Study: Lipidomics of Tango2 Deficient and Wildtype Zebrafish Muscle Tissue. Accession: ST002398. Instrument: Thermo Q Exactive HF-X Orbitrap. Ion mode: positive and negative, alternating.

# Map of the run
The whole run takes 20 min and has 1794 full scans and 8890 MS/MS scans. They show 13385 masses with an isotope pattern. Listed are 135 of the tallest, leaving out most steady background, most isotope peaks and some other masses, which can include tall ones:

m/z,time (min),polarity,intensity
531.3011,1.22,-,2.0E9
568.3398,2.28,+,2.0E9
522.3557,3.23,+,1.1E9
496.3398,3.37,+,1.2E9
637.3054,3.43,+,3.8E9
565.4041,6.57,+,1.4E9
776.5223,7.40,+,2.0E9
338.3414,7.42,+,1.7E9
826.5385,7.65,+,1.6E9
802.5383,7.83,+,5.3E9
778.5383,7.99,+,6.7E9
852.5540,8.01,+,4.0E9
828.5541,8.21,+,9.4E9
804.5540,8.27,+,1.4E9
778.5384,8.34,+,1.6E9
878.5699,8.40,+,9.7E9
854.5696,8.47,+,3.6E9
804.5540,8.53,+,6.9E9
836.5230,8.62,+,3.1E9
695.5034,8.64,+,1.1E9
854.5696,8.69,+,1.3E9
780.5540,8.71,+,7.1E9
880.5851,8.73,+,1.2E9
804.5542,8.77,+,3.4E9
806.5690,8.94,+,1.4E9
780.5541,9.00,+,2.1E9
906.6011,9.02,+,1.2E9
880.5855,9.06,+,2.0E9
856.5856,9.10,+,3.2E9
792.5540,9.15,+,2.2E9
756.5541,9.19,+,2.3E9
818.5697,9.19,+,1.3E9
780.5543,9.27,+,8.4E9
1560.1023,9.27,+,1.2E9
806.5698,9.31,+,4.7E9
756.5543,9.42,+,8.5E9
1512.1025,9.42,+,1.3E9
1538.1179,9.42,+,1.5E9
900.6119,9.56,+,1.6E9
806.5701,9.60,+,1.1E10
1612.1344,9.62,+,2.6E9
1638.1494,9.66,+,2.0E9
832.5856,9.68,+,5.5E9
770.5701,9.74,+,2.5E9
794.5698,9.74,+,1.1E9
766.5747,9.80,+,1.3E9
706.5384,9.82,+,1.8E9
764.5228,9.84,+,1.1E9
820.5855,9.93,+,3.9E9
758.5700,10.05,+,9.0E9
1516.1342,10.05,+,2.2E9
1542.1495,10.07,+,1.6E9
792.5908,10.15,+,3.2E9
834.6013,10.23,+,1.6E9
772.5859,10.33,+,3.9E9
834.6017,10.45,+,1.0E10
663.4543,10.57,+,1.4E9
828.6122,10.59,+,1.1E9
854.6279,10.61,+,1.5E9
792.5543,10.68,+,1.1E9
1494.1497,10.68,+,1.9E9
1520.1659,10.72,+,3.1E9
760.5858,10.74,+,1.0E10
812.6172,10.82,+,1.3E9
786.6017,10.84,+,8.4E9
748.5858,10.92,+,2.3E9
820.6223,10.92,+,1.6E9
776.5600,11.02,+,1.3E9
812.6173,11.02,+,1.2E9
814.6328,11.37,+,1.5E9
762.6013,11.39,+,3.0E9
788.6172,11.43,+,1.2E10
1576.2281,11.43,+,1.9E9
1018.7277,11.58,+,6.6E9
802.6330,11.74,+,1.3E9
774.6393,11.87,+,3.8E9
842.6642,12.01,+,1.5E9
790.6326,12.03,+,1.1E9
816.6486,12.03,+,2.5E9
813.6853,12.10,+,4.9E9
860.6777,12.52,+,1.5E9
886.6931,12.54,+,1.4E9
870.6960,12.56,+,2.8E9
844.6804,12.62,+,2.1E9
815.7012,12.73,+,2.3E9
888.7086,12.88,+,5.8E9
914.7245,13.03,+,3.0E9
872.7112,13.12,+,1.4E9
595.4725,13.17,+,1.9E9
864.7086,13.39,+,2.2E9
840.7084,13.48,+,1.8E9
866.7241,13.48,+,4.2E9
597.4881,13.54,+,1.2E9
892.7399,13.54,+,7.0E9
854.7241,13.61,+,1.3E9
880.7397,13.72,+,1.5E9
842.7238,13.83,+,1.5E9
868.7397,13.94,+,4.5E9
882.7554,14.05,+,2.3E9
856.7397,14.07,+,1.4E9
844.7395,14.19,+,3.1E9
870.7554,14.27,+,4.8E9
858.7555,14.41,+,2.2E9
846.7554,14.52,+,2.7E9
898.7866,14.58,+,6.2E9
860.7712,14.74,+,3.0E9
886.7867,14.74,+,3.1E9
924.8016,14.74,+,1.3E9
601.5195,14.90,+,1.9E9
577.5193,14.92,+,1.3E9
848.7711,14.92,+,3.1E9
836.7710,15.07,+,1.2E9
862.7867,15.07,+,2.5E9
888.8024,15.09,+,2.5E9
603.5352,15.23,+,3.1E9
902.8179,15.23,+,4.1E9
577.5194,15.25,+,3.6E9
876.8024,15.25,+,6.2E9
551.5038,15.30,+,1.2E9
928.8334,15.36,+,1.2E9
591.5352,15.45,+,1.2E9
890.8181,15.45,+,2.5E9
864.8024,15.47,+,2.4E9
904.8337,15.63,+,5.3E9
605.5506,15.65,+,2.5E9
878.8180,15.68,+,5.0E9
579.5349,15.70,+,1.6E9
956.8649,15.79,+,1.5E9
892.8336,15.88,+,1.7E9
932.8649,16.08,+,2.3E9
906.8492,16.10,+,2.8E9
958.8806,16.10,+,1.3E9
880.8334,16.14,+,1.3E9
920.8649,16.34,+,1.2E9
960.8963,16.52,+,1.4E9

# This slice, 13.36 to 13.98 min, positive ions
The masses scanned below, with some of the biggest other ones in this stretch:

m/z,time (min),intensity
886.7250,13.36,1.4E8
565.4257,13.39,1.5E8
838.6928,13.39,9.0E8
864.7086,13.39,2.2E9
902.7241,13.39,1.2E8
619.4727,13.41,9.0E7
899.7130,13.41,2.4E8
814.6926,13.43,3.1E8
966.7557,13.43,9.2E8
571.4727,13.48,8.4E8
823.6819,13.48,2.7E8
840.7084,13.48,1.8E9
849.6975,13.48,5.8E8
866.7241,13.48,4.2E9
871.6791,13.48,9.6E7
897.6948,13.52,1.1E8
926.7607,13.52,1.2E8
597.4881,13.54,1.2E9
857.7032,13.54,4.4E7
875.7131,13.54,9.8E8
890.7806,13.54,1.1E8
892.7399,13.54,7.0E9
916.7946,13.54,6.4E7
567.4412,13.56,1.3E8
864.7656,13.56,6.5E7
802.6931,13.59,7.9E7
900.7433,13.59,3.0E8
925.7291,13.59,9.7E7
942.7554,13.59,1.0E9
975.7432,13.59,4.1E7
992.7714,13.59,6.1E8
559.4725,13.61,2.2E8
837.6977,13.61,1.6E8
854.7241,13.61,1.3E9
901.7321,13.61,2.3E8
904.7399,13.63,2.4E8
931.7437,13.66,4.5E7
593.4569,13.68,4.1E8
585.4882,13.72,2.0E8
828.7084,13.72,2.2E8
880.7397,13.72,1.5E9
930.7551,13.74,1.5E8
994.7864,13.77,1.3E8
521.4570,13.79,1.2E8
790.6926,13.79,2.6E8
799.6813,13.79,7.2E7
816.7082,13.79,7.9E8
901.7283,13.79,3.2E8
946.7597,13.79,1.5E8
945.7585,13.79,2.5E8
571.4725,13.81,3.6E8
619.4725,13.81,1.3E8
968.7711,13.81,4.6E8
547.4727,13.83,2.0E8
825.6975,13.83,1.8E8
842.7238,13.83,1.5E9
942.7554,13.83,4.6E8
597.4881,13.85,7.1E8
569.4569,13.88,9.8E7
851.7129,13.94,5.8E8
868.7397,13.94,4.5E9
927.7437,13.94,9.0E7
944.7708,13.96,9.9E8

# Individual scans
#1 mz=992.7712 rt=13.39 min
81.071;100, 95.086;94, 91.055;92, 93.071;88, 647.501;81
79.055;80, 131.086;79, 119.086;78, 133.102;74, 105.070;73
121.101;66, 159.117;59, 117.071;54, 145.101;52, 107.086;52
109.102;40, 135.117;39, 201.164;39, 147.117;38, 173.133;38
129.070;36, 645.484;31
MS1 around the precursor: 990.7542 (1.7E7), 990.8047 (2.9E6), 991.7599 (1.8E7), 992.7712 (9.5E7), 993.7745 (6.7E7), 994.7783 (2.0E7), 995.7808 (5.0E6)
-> C65H102NO6+; most likely C65H98O6 as [M+NH4]+. No structure assigned.
Fragment ions:
- 79.055 C6H7+
- 81.071 C6H9+
- 91.055 C7H7+
- 93.071 C7H9+
- 95.086 C7H11+
- 105.070 C8H9+
- 107.086 C8H11+
- 109.102 C8H13+
- 117.071 C9H9+
- 119.086 C9H11+
- 121.101 C9H13+
- 129.070 C10H9+
- 131.086 C10H11+
- 133.102 C10H13+
- 135.117 C10H15+
- 145.101 C11H13+
- 147.117 C11H15+
- 159.117 C12H15+
- 173.133 C13H17+
- 201.164 C15H21+

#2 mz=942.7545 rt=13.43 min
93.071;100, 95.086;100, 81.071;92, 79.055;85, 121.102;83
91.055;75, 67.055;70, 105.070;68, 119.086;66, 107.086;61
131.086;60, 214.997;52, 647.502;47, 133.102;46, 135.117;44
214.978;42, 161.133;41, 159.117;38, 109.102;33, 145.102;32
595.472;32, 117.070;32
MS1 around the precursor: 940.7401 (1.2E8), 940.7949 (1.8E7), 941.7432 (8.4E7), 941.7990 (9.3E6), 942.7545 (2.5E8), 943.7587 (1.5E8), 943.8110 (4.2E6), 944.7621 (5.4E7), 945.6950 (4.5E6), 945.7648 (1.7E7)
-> [M+NH4]+ of TG 58:11, C61H96O6 (rule-based lipid annotation).
Fragment ions:
- 67.055 C5H7+
- 79.055 C6H7+
- 81.071 C6H9+
- 91.055 C7H7+
- 93.071 C7H9+
- 95.086 C7H11+
- 105.070 C8H9+
- 107.086 C8H11+
- 109.102 C8H13+
- 117.070 C9H9+
- 119.086 C9H11+
- 121.102 C9H13+
- 131.086 C10H11+
- 133.102 C10H13+
- 135.117 C10H15+
- 145.102 C11H13+
- 159.117 C12H15+
- 161.133 C12H17+

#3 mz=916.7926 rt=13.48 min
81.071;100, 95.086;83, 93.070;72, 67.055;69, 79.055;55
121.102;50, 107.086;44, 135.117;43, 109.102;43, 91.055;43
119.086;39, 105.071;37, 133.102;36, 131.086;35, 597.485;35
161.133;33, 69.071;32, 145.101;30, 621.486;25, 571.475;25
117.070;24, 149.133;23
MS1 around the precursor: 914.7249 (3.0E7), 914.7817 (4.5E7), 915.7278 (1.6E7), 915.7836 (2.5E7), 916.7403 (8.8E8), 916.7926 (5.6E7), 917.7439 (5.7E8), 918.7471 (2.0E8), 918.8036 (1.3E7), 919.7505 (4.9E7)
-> C57H106NO7+; most likely C57H102O7 as [M+NH4]+. No structure assigned. The spectrum may be mixed.
Fragment ions:
- 67.055 C5H7+
- 69.071 C5H9+
- 79.055 C6H7+
- 81.071 C6H9+
- 91.055 C7H7+
- 93.070 C7H9+
- 95.086 C7H11+
- 105.071 C8H9+
- 107.086 C8H11+
- 109.102 C8H13+
- 117.070 C9H9+
- 119.086 C9H11+
- 121.102 C9H13+
- 131.086 C10H11+
- 133.102 C10H13+
- 135.117 C10H15+
- 145.101 C11H13+
- 149.133 C11H17+
- 161.133 C12H17+
- 571.475 C37H63O4+

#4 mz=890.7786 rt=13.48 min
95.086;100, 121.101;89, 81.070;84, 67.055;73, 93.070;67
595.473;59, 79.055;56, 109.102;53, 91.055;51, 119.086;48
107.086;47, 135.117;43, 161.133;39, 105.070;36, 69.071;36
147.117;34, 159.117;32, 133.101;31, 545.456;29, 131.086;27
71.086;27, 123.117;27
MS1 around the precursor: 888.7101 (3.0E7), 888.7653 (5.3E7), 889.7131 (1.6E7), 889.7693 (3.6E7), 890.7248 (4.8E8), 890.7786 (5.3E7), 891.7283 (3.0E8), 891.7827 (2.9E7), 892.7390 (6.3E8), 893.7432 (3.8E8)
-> C55H104NO7+; most likely C55H100O7 as [M+NH4]+. No structure assigned. A better scan would help confirm this. The spectrum may be mixed.
Fragment ions:
- 67.055 C5H7+
- 69.071 C5H9+
- 71.086 C5H11+
- 79.055 C6H7+
- 81.070 C6H9+
- 91.055 C7H7+
- 93.070 C7H9+
- 95.086 C7H11+
- 105.070 C8H9+
- 107.086 C8H11+
- 109.102 C8H13+
- 119.086 C9H11+
- 121.101 C9H13+
- 123.117 C9H15+
- 131.086 C10H11+
- 133.101 C10H13+
- 135.117 C10H15+
- 147.117 C11H15+
- 159.117 C12H15+
- 161.133 C12H17+

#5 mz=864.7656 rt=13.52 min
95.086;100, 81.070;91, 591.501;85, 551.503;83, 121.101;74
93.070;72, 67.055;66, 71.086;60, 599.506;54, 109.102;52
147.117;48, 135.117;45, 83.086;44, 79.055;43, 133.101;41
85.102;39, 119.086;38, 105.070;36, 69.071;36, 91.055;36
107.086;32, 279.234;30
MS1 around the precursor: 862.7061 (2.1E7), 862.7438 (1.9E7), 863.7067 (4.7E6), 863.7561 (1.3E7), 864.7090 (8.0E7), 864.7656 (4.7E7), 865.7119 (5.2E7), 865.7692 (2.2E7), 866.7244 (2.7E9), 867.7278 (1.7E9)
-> C53H102NO7+; most likely C53H98O7 as [M+NH4]+. No structure assigned. The spectrum may be mixed.
Fragment ions:
- 67.055 C5H7+
- 69.071 C5H9+
- 71.086 C5H11+
- 79.055 C6H7+
- 81.070 C6H9+
- 83.086 C6H11+
- 85.102 C6H13+
- 91.055 C7H7+
- 93.070 C7H9+
- 95.086 C7H11+
- 105.070 C8H9+
- 107.086 C8H11+
- 109.102 C8H13+
- 119.086 C9H11+
- 121.101 C9H13+
- 133.101 C10H13+
- 135.117 C10H15+
- 147.117 C11H15+
- 279.234 C18H31O2+
- 591.501 C37H67O5+

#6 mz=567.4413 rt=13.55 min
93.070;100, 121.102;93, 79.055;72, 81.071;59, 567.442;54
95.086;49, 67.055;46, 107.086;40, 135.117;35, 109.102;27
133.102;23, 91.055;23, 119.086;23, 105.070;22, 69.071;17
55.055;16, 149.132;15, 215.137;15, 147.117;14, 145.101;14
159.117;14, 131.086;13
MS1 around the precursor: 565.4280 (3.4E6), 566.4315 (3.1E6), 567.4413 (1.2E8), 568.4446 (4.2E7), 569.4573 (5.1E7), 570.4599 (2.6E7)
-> Composition C37H59O4+; not identified further.
Fragment ions:
- 55.055 C4H7+
- 67.055 C5H7+
- 69.071 C5H9+
- 79.055 C6H7+
- 81.071 C6H9+
- 91.055 C7H7+
- 93.070 C7H9+
- 95.086 C7H11+
- 105.070 C8H9+
- 107.086 C8H11+
- 109.102 C8H13+
- 119.086 C9H11+
- 121.102 C9H13+
- 131.086 C10H11+
- 133.102 C10H13+
- 135.117 C10H15+
- 145.101 C11H13+
- 147.117 C11H15+
- 149.132 C11H17+
- 159.117 C12H15+
- 567.442 precursor

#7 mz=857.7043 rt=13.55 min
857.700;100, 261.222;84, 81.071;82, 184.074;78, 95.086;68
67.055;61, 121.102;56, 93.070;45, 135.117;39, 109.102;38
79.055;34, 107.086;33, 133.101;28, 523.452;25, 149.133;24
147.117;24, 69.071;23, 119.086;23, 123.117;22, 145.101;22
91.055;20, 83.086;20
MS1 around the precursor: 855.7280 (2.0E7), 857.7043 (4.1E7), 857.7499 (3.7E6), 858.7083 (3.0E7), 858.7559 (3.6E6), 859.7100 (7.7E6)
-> Small ions: 149.133 C11H17+, 147.117 C11H15+, 145.101 C11H13+, 135.117 C10H15+, 133.101 C10H13+, 123.117 C9H15+, 121.102 C9H13+, 119.086 C9H11+, 109.102 C8H13+, 107.086 C8H11+, 95.086 C7H11+, 93.070 C7H9+, 91.055 C7H7+, 83.086 C6H11+, 81.071 C6H9+, 79.055 C6H7+, 69.071 C5H9+, 67.055 C5H7+. Often a marker: 91.055 (benzyl or tropylium); isomers are possible.

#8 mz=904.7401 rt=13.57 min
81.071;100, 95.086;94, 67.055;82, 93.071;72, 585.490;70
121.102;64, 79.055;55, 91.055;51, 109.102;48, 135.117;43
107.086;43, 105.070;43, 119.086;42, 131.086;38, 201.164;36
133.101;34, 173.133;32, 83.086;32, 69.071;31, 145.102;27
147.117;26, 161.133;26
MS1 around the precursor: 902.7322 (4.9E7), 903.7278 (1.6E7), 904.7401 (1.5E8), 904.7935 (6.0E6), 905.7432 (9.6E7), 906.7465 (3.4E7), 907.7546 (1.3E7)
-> triacylglycerol; TG 55:9; C58H94O6; [M+NH4]+.
Fragment ions:
- 67.055 C5H7+
- 69.071 C5H9+
- 79.055 C6H7+
- 81.071 C6H9+
- 83.086 C6H11+
- 91.055 C7H7+
- 93.071 C7H9+
- 95.086 C7H11+
- 105.070 C8H9+
- 107.086 C8H11+
- 109.102 C8H13+
- 119.086 C9H11+
- 121.102 C9H13+
- 131.086 C10H11+
- 133.101 C10H13+
- 135.117 C10H15+
- 145.102 C11H13+
- 147.117 C11H15+
- 161.133 C12H17+
- 173.133 C13H17+
- 201.164 C15H21+
- 585.490 C38H65O4+

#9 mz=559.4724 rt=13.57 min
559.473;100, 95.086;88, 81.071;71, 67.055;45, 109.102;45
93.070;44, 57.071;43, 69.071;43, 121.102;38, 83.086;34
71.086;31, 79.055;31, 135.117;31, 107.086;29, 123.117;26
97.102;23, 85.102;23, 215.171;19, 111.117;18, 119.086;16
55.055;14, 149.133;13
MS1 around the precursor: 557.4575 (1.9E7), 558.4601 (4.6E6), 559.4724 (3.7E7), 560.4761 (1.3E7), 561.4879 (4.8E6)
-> Ion formula probably C36H63O4+.
Fragment ions:
- 55.055 C4H7+
- 57.071 C4H9+
- 67.055 C5H7+
- 69.071 C5H9+
- 71.086 C5H11+
- 79.055 C6H7+
- 81.071 C6H9+
- 83.086 C6H11+
- 85.102 C6H13+
- 93.070 C7H9+
- 95.086 C7H11+
- 97.102 C7H13+
- 107.086 C8H11+
- 109.102 C8H13+
- 111.117 C8H15+
- 119.086 C9H11+
- 121.102 C9H13+
- 123.117 C9H15+
- 135.117 C10H15+
- 149.133 C11H17+
- 559.473 precursor

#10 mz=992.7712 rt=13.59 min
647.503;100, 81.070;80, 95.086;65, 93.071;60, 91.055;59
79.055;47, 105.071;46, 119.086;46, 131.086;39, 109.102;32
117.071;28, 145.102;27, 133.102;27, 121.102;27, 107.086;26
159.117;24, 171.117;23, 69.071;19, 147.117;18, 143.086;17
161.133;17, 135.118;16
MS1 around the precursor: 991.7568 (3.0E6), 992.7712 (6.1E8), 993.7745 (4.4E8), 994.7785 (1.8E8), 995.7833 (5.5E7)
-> Composition C65H102NO6+; not identified further. Likely class: Glycerolipids.
Fragment ions:
- 69.071 C5H9+
- 79.055 C6H7+
- 81.070 C6H9+
- 91.055 C7H7+
- 93.071 C7H9+
- 95.086 C7H11+
- 105.071 C8H9+
- 107.086 C8H11+
- 109.102 C8H13+
- 117.071 C9H9+
- 119.086 C9H11+
- 121.102 C9H13+
- 131.086 C10H11+
- 133.102 C10H13+
- 135.118 C10H15+
- 143.086 C11H11+
- 145.102 C11H13+
- 147.117 C11H15+
- 159.117 C12H15+
- 161.133 C12H17+
- 171.117 C13H15+

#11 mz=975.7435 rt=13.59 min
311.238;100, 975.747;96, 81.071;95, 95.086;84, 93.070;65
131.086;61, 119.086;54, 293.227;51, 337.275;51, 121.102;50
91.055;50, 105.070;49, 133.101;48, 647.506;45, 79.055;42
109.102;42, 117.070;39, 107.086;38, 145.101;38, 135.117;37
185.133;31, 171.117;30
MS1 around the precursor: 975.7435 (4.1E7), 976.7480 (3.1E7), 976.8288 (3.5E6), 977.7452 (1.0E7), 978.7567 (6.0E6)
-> This mass peaks at the same time as that of scan 1, and the two masses fit one molecule, C65H98O6, as [M+NH4]+ there and [M+H]+ here. The ion is then C65H99O6+.
Fragment ions:
- 79.055 C6H7+
- 81.071 C6H9+
- 91.055 C7H7+
- 93.070 C7H9+
- 95.086 C7H11+
- 105.070 C8H9+
- 107.086 C8H11+
- 109.102 C8H13+
- 117.070 C9H9+
- 119.086 C9H11+
- 121.102 C9H13+
- 131.086 C10H11+
- 133.101 C10H13+
- 135.117 C10H15+
- 145.101 C11H13+
- 171.117 C13H15+
- 185.133 C14H17+
- 293.227 C22H29+
- 311.238 C22H31O+
- 337.275 C21H37O3+
- 647.506 C43H67O4+
- 975.747 precursor

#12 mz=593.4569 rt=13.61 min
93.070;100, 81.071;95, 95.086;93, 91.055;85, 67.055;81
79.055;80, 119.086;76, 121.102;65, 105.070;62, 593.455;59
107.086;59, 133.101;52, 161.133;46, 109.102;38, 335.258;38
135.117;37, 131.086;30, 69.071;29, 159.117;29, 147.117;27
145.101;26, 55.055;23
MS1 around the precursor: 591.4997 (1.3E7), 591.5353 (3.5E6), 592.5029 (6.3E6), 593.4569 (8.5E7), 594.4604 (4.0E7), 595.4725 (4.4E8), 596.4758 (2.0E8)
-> Small ions: 161.133 C12H17+, 159.117 C12H15+, 147.117 C11H15+, 145.101 C11H13+, 135.117 C10H15+, 133.101 C10H13+, 131.086 C10H11+, 121.102 C9H13+, 119.086 C9H11+, 109.102 C8H13+, 107.086 C8H11+, 105.070 C8H9+, 95.086 C7H11+, 93.070 C7H9+, 91.055 C7H7+, 81.071 C6H9+, 79.055 C6H7+, 69.071 C5H9+, 67.055 C5H7+, 55.055 C4H7+. Often a marker: 91.055 (benzyl or tropylium); isomers are possible.

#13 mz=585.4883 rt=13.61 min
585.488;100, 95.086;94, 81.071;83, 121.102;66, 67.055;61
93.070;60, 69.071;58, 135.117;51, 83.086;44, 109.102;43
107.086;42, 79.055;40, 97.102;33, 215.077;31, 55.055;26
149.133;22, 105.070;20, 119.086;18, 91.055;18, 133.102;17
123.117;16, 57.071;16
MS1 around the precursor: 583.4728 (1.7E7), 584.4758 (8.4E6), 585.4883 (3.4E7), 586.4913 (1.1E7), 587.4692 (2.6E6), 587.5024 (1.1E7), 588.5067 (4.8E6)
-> Composition C38H65O4+; not identified further.
Fragment ions:
- 55.055 C4H7+
- 57.071 C4H9+
- 67.055 C5H7+
- 69.071 C5H9+
- 79.055 C6H7+
- 81.071 C6H9+
- 83.086 C6H11+
- 91.055 C7H7+
- 93.070 C7H9+
- 95.086 C7H11+
- 97.102 C7H13+
- 105.070 C8H9+
- 107.086 C8H11+
- 109.102 C8H13+
- 119.086 C9H11+
- 121.102 C9H13+
- 123.117 C9H15+
- 133.102 C10H13+
- 135.117 C10H15+
- 149.133 C11H17+
- 585.488 precursor

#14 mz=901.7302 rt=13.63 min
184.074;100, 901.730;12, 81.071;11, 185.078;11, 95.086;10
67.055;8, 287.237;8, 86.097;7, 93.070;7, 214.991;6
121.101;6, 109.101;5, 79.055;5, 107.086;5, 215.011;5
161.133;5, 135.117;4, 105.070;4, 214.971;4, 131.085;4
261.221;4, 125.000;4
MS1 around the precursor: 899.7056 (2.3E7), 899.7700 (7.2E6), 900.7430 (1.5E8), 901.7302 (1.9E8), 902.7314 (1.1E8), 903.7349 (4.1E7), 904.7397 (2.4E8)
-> Small ions: 121.101 C9H13+, 109.101 C8H13+, 95.086 C7H11+, 93.070 C7H9+, 86.097 C5H12N+, 81.071 C6H9+, 79.055 C6H7+, 67.055 C5H7+.

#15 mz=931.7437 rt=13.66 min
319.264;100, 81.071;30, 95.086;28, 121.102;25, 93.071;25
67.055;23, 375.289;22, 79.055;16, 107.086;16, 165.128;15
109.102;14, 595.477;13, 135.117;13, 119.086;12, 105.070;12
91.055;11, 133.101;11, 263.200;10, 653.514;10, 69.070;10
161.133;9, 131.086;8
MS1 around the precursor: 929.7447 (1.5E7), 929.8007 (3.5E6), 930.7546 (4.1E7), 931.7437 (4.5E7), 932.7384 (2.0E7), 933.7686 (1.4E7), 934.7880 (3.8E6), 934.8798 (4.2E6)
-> Small ions: 161.133 C12H17+, 135.117 C10H15+, 133.101 C10H13+, 131.086 C10H11+, 121.102 C9H13+, 119.086 C9H11+, 109.102 C8H13+, 107.086 C8H11+, 105.070 C8H9+, 95.086 C7H11+, 93.071 C7H9+, 91.055 C7H7+, 81.071 C6H9+, 79.055 C6H7+, 69.070 C5H9+, 67.055 C5H7+.

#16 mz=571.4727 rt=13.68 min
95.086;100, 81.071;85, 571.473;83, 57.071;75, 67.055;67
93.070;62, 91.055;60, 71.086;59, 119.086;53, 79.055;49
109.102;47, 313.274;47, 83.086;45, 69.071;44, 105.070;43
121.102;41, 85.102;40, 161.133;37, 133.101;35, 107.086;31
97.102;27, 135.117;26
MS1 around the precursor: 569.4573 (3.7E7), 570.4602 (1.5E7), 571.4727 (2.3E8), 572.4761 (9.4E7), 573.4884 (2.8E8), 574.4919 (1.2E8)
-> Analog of DG 36:6; mass difference -42.0106, -C2H2O. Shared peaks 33, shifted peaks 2. That gives C37H62O4 ([M+H]+). The scaffold is a hypothesis.
Fragment ions:
- 57.071 C4H9+
- 67.055 C5H7+
- 69.071 C5H9+
- 71.086 C5H11+
- 79.055 C6H7+
- 81.071 C6H9+
- 83.086 C6H11+
- 91.055 C7H7+
- 93.070 C7H9+
- 95.086 C7H11+
- 97.102 C7H13+
- 105.070 C8H9+
- 107.086 C8H11+
- 109.102 C8H13+
- 119.086 C9H11+
- 121.102 C9H13+
- 133.101 C10H13+
- 135.117 C10H15+
- 161.133 C12H17+
- 571.473 precursor

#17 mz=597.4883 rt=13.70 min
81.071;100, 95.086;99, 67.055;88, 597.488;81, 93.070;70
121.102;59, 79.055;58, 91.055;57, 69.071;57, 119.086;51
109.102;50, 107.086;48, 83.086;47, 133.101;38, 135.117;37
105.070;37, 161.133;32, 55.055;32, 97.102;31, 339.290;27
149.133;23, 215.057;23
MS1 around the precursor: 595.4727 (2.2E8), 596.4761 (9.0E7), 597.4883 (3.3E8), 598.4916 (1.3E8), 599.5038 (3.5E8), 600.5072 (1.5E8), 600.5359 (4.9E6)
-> Composition C39H65O4+; not identified further.
Fragment ions:
- 55.055 C4H7+
- 67.055 C5H7+
- 69.071 C5H9+
- 79.055 C6H7+
- 81.071 C6H9+
- 83.086 C6H11+
- 91.055 C7H7+
- 93.070 C7H9+
- 95.086 C7H11+
- 97.102 C7H13+
- 105.070 C8H9+
- 107.086 C8H11+
- 109.102 C8H13+
- 119.086 C9H11+
- 121.102 C9H13+
- 133.101 C10H13+
- 135.117 C10H15+
- 149.133 C11H17+
- 161.133 C12H17+
- 339.290 C21H39O3+
- 597.488 precursor

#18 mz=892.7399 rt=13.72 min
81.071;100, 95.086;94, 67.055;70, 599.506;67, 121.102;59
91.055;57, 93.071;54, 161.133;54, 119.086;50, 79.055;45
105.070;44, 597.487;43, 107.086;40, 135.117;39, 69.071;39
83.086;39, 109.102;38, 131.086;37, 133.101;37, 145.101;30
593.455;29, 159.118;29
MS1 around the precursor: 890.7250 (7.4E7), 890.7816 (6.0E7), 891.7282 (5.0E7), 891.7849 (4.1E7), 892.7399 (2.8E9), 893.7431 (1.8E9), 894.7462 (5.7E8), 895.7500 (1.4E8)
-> Lipid: TG 54:8 (C57H94O6, [M+NH4]+).
Fragment ions:
- 67.055 C5H7+
- 69.071 C5H9+
- 79.055 C6H7+
- 81.071 C6H9+
- 83.086 C6H11+
- 91.055 C7H7+
- 93.071 C7H9+
- 95.086 C7H11+
- 105.070 C8H9+
- 107.086 C8H11+
- 109.102 C8H13+
- 119.086 C9H11+
- 121.102 C9H13+
- 131.086 C10H11+
- 133.101 C10H13+
- 135.117 C10H15+
- 145.101 C11H13+
- 159.118 C12H15+
- 161.133 C12H17+
- 599.506 C39H67O4+

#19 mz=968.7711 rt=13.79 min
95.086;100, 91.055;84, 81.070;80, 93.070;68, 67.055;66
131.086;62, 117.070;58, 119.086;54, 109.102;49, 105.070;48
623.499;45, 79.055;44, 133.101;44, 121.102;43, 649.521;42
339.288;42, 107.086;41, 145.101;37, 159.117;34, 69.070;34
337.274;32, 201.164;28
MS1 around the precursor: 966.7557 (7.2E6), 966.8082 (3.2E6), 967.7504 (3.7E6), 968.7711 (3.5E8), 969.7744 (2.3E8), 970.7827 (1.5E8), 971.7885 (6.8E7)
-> [M+NH4]+ of TG 60:12, C63H98O6 (rule-based lipid annotation).
Fragment ions:
- 67.055 C5H7+
- 69.070 C5H9+
- 79.055 C6H7+
- 81.070 C6H9+
- 91.055 C7H7+
- 93.070 C7H9+
- 95.086 C7H11+
- 105.070 C8H9+
- 107.086 C8H11+
- 109.102 C8H13+
- 117.070 C9H9+
- 119.086 C9H11+
- 121.102 C9H13+
- 131.086 C10H11+
- 133.101 C10H13+
- 145.101 C11H13+
- 159.117 C12H15+
- 201.164 C15H21+
- 337.274 C21H37O3+
- 649.521 C43H69O4+

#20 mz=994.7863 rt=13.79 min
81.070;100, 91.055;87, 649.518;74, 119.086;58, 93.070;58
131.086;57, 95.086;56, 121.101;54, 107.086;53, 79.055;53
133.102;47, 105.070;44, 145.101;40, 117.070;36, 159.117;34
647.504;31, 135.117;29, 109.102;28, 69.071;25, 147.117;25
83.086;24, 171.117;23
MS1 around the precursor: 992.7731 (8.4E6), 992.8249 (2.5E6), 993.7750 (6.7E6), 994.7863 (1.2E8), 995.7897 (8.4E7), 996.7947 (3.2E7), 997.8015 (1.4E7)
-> Ion formula probably C65H104NO6+.
Fragment ions:
- 69.071 C5H9+
- 79.055 C6H7+
- 81.070 C6H9+
- 83.086 C6H11+
- 91.055 C7H7+
- 93.070 C7H9+
- 95.086 C7H11+
- 105.070 C8H9+
- 107.086 C8H11+
- 109.102 C8H13+
- 117.070 C9H9+
- 119.086 C9H11+
- 121.101 C9H13+
- 131.086 C10H11+
- 133.102 C10H13+
- 135.117 C10H15+
- 145.101 C11H13+
- 147.117 C11H15+
- 159.117 C12H15+
- 171.117 C13H15+
- 647.504 C43H67O4+

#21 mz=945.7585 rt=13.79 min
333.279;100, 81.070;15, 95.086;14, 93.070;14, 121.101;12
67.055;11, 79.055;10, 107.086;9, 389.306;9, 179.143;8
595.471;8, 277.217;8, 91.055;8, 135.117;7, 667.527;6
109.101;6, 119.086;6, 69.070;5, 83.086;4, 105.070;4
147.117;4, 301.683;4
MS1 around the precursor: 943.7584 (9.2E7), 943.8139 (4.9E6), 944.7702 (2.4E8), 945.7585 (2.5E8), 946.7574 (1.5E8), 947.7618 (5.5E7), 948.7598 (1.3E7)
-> Small ions: 135.117 C10H15+, 121.101 C9H13+, 119.086 C9H11+, 109.101 C8H13+, 107.086 C8H11+, 95.086 C7H11+, 93.070 C7H9+, 91.055 C7H7+, 81.070 C6H9+, 79.055 C6H7+, 67.055 C5H7+.

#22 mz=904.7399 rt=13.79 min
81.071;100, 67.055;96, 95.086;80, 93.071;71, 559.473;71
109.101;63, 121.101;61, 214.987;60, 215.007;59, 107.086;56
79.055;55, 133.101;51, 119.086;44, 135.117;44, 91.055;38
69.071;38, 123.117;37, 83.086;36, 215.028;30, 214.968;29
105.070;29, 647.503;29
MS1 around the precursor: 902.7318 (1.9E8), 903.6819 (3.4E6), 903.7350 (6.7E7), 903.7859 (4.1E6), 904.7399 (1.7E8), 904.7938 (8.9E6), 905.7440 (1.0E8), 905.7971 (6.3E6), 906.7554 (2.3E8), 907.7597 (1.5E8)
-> C58H98NO6+; most likely C58H94O6 as [M+NH4]+. No structure assigned.
Fragment ions:
- 67.055 C5H7+
- 69.071 C5H9+
- 79.055 C6H7+
- 81.071 C6H9+
- 83.086 C6H11+
- 91.055 C7H7+
- 93.071 C7H9+
- 95.086 C7H11+
- 105.070 C8H9+
- 107.086 C8H11+
- 109.101 C8H13+
- 119.086 C9H11+
- 121.101 C9H13+
- 123.117 C9H15+
- 133.101 C10H13+
- 135.117 C10H15+
- 559.473 C36H63O4+

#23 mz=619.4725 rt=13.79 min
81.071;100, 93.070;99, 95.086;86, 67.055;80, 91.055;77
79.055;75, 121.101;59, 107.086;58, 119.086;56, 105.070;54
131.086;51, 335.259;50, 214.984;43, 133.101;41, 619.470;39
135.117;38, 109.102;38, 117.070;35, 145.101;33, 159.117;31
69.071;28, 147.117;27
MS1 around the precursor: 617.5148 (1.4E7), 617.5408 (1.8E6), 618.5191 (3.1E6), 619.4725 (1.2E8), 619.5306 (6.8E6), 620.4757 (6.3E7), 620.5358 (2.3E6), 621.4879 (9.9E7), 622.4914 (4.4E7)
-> Ion formula probably C41H63O4+.
Fragment ions:
- 67.055 C5H7+
- 69.071 C5H9+
- 79.055 C6H7+
- 81.071 C6H9+
- 91.055 C7H7+
- 93.070 C7H9+
- 95.086 C7H11+
- 105.070 C8H9+
- 107.086 C8H11+
- 109.102 C8H13+
- 117.070 C9H9+
- 119.086 C9H11+
- 121.101 C9H13+
- 131.086 C10H11+
- 133.101 C10H13+
- 135.117 C10H15+
- 145.101 C11H13+
- 147.117 C11H15+
- 159.117 C12H15+
- 335.259 C21H35O3+
- 619.470 precursor

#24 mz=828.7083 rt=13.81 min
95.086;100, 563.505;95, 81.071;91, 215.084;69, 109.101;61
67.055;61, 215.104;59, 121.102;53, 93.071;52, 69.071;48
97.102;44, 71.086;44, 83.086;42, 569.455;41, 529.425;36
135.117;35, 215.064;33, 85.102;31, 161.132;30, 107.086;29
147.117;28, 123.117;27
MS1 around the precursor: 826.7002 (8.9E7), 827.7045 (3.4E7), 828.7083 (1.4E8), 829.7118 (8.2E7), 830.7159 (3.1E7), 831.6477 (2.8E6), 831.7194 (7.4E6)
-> [M+NH4]+ of TG 49:5, C52H90O6 (rule-based lipid annotation).
Fragment ions:
- 67.055 C5H7+
- 69.071 C5H9+
- 71.086 C5H11+
- 81.071 C6H9+
- 83.086 C6H11+
- 85.102 C6H13+
- 93.071 C7H9+
- 95.086 C7H11+
- 97.102 C7H13+
- 107.086 C8H11+
- 109.101 C8H13+
- 121.102 C9H13+
- 123.117 C9H15+
- 135.117 C10H15+
- 147.117 C11H15+
- 161.132 C12H17+
- 563.505 C36H67O4+

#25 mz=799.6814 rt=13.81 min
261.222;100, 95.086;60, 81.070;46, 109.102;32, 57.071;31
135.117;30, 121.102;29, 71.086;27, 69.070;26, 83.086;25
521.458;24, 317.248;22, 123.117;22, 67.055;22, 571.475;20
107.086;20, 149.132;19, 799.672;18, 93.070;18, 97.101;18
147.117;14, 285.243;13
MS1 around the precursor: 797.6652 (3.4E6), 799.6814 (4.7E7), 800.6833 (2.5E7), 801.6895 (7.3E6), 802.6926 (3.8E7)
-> Ion formula probably C51H91O6+.
Fragment ions:
- 57.071 C4H9+
- 67.055 C5H7+
- 69.070 C5H9+
- 71.086 C5H11+
- 81.070 C6H9+
- 83.086 C6H11+
- 93.070 C7H9+
- 95.086 C7H11+
- 97.101 C7H13+
- 107.086 C8H11+
- 109.102 C8H13+
- 121.102 C9H13+
- 123.117 C9H15+
- 135.117 C10H15+
- 147.117 C11H15+
- 149.132 C11H17+
- 261.222 C18H29O+
- 285.243 C17H33O3+
- 317.248 C21H33O2+
- 521.458 C33H61O4+
- 571.475 C37H63O4+

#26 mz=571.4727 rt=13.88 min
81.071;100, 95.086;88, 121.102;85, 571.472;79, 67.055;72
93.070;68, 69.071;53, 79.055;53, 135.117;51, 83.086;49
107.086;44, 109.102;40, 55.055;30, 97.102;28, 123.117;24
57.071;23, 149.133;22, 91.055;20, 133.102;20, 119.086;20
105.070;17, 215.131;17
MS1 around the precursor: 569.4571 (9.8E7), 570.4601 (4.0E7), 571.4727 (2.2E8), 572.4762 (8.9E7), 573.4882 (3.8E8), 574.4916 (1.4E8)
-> Composition C37H63O4+; not identified further. Likely class: Glycerolipids.
Fragment ions:
- 55.055 C4H7+
- 57.071 C4H9+
- 67.055 C5H7+
- 69.071 C5H9+
- 79.055 C6H7+
- 81.071 C6H9+
- 83.086 C6H11+
- 91.055 C7H7+
- 93.070 C7H9+
- 95.086 C7H11+
- 97.102 C7H13+
- 105.070 C8H9+
- 107.086 C8H11+
- 109.102 C8H13+
- 119.086 C9H11+
- 121.102 C9H13+
- 123.117 C9H15+
- 133.102 C10H13+
- 135.117 C10H15+
- 149.133 C11H17+
- 571.472 precursor

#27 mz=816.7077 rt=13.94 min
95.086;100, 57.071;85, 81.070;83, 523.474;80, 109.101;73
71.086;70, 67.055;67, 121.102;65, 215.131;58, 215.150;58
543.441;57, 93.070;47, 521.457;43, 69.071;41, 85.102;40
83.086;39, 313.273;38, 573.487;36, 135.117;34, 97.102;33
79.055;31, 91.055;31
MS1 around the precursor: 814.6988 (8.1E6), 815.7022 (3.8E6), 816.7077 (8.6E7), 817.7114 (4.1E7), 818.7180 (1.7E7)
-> triacylglycerol; TG 48:4; C51H90O6; [M+NH4]+.
Fragment ions:
- 57.071 C4H9+
- 67.055 C5H7+
- 69.071 C5H9+
- 71.086 C5H11+
- 79.055 C6H7+
- 81.070 C6H9+
- 83.086 C6H11+
- 85.102 C6H13+
- 91.055 C7H7+
- 93.070 C7H9+
- 95.086 C7H11+
- 97.102 C7H13+
- 109.101 C8H13+
- 121.102 C9H13+
- 135.117 C10H15+
- 215.131 C14H17NO+•
- 521.457 C33H61O4+
- 523.474 C33H63O4+
- 543.441 C35H59O4+

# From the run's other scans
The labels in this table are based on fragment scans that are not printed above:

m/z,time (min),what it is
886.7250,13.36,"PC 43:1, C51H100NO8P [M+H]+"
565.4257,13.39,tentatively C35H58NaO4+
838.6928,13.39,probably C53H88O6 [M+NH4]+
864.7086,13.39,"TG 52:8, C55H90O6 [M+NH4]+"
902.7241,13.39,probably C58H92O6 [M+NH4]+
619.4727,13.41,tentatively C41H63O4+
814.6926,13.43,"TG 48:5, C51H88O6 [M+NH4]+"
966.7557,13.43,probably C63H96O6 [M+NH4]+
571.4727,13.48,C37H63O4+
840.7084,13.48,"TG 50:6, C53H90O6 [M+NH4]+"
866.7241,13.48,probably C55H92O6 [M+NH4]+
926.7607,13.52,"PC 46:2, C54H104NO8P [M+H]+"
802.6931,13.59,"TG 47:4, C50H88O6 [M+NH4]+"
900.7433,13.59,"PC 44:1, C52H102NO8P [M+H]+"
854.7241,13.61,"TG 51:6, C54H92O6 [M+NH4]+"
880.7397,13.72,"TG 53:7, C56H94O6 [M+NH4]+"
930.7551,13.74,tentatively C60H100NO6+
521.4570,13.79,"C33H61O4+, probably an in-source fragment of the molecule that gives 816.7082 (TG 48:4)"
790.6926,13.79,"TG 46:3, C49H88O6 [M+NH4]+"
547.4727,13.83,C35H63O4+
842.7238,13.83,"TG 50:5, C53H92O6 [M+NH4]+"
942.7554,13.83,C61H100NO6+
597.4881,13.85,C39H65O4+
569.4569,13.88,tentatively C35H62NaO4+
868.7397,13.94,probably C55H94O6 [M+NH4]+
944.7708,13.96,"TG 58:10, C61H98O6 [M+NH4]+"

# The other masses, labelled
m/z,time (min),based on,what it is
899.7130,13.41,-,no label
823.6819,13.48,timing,probably [M+H]+ of the molecule that gives 840.7084 (TG 50:6)
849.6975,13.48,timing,probably [M+H]+ of the molecule that gives 866.7241 (C55H92O6)
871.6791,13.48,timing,probably [M+Na]+ of the molecule that gives 866.7241 (C55H92O6)
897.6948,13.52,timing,probably [M+Na]+ of the molecule that gives 892.7399 (TG 54:8)
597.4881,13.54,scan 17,C39H65O4+
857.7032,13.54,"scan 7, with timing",probably [M+H-H2O]+ of the molecule that gives 892.7399 (TG 54:8)
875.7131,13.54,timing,probably [M+H]+ of the molecule that gives 892.7399 (TG 54:8)
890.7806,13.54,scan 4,probably C55H100O7 [M+NH4]+ (the spectrum may be mixed)
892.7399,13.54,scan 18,"TG 54:8, C57H94O6 [M+NH4]+"
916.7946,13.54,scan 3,probably C57H102O7 [M+NH4]+ (the spectrum may be mixed)
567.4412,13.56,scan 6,C37H59O4+
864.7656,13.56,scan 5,probably C53H98O7 [M+NH4]+ (the spectrum may be mixed)
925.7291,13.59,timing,probably [M+H]+ of the molecule that gives 942.7554 (TG 58:11)
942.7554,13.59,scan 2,"TG 58:11, C61H96O6 [M+NH4]+"
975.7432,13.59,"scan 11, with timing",probably [M+H]+ of the molecule that gives 992.7714 (C65H98O6)
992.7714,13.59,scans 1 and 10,probably C65H98O6 [M+NH4]+
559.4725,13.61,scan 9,tentatively C36H63O4+
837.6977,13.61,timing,probably [M+H]+ of the molecule that gives 854.7241 (TG 51:6)
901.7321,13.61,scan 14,no label
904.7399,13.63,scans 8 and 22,"TG 55:9, C58H94O6 [M+NH4]+"
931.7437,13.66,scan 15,no label
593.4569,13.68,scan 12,no label
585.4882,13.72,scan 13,C38H65O4+
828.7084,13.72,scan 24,"TG 49:5, C52H90O6 [M+NH4]+"
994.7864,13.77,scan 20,tentatively C65H104NO6+
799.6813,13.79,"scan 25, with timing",probably [M+H]+ of the molecule that gives 816.7082 (TG 48:4)
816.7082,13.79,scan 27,"TG 48:4, C51H90O6 [M+NH4]+"
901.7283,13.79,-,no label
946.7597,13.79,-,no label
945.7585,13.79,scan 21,no label
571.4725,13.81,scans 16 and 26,probably C37H62O4 [M+H]+
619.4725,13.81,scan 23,tentatively C41H63O4+
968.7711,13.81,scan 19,"TG 60:12, C63H98O6 [M+NH4]+"
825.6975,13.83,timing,probably [M+H]+ of the molecule that gives 842.7238 (TG 50:5)
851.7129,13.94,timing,probably [M+H]+ of the molecule that gives 868.7397 (C55H94O6)
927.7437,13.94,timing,probably [M+H]+ of the molecule that gives 944.7708 (TG 58:10)

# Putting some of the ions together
- At 13.48 min, 2 masses probably come from one molecule, TG 50:6 (C53H90O6): 840.7084 [M+NH4]+ and 823.6819 [M+H]+.
- At 13.48 min, 3 masses probably come from one molecule, C55H92O6: 866.7241 [M+NH4]+, 849.6975 [M+H]+ and 871.6791 [M+Na]+.
- At 13.54 min, 4 masses probably come from one molecule, TG 54:8 (C57H94O6): 892.7399 [M+NH4]+, 875.7131 [M+H]+, 897.6948 [M+Na]+ and 857.7032 [M+H-H2O]+.
- At 13.59 min, 2 masses probably come from one molecule, TG 58:11 (C61H96O6): 942.7554 [M+NH4]+ and 925.7291 [M+H]+.
- At 13.59 min, 2 masses probably come from one molecule, C65H98O6: 992.7714 [M+NH4]+ and 975.7432 [M+H]+.
- At 13.61 min, 2 masses probably come from one molecule, TG 51:6 (C54H92O6): 854.7241 [M+NH4]+ and 837.6977 [M+H]+.
- At 13.79 min, 3 masses probably come from one molecule, TG 48:4 (C51H90O6): 816.7082 [M+NH4]+, 799.6813 [M+H]+ and 521.4570 fragment.
- At 13.83 min, 2 masses probably come from one molecule, TG 50:5 (C53H92O6): 842.7238 [M+NH4]+ and 825.6975 [M+H]+.
- At 13.94 min, 2 masses probably come from one molecule, C55H94O6: 868.7397 [M+NH4]+ and 851.7129 [M+H]+.
- At 13.96 min, 2 masses probably come from one molecule, TG 58:10 (C61H98O6): 944.7708 [M+NH4]+ and 927.7437 [M+H]+.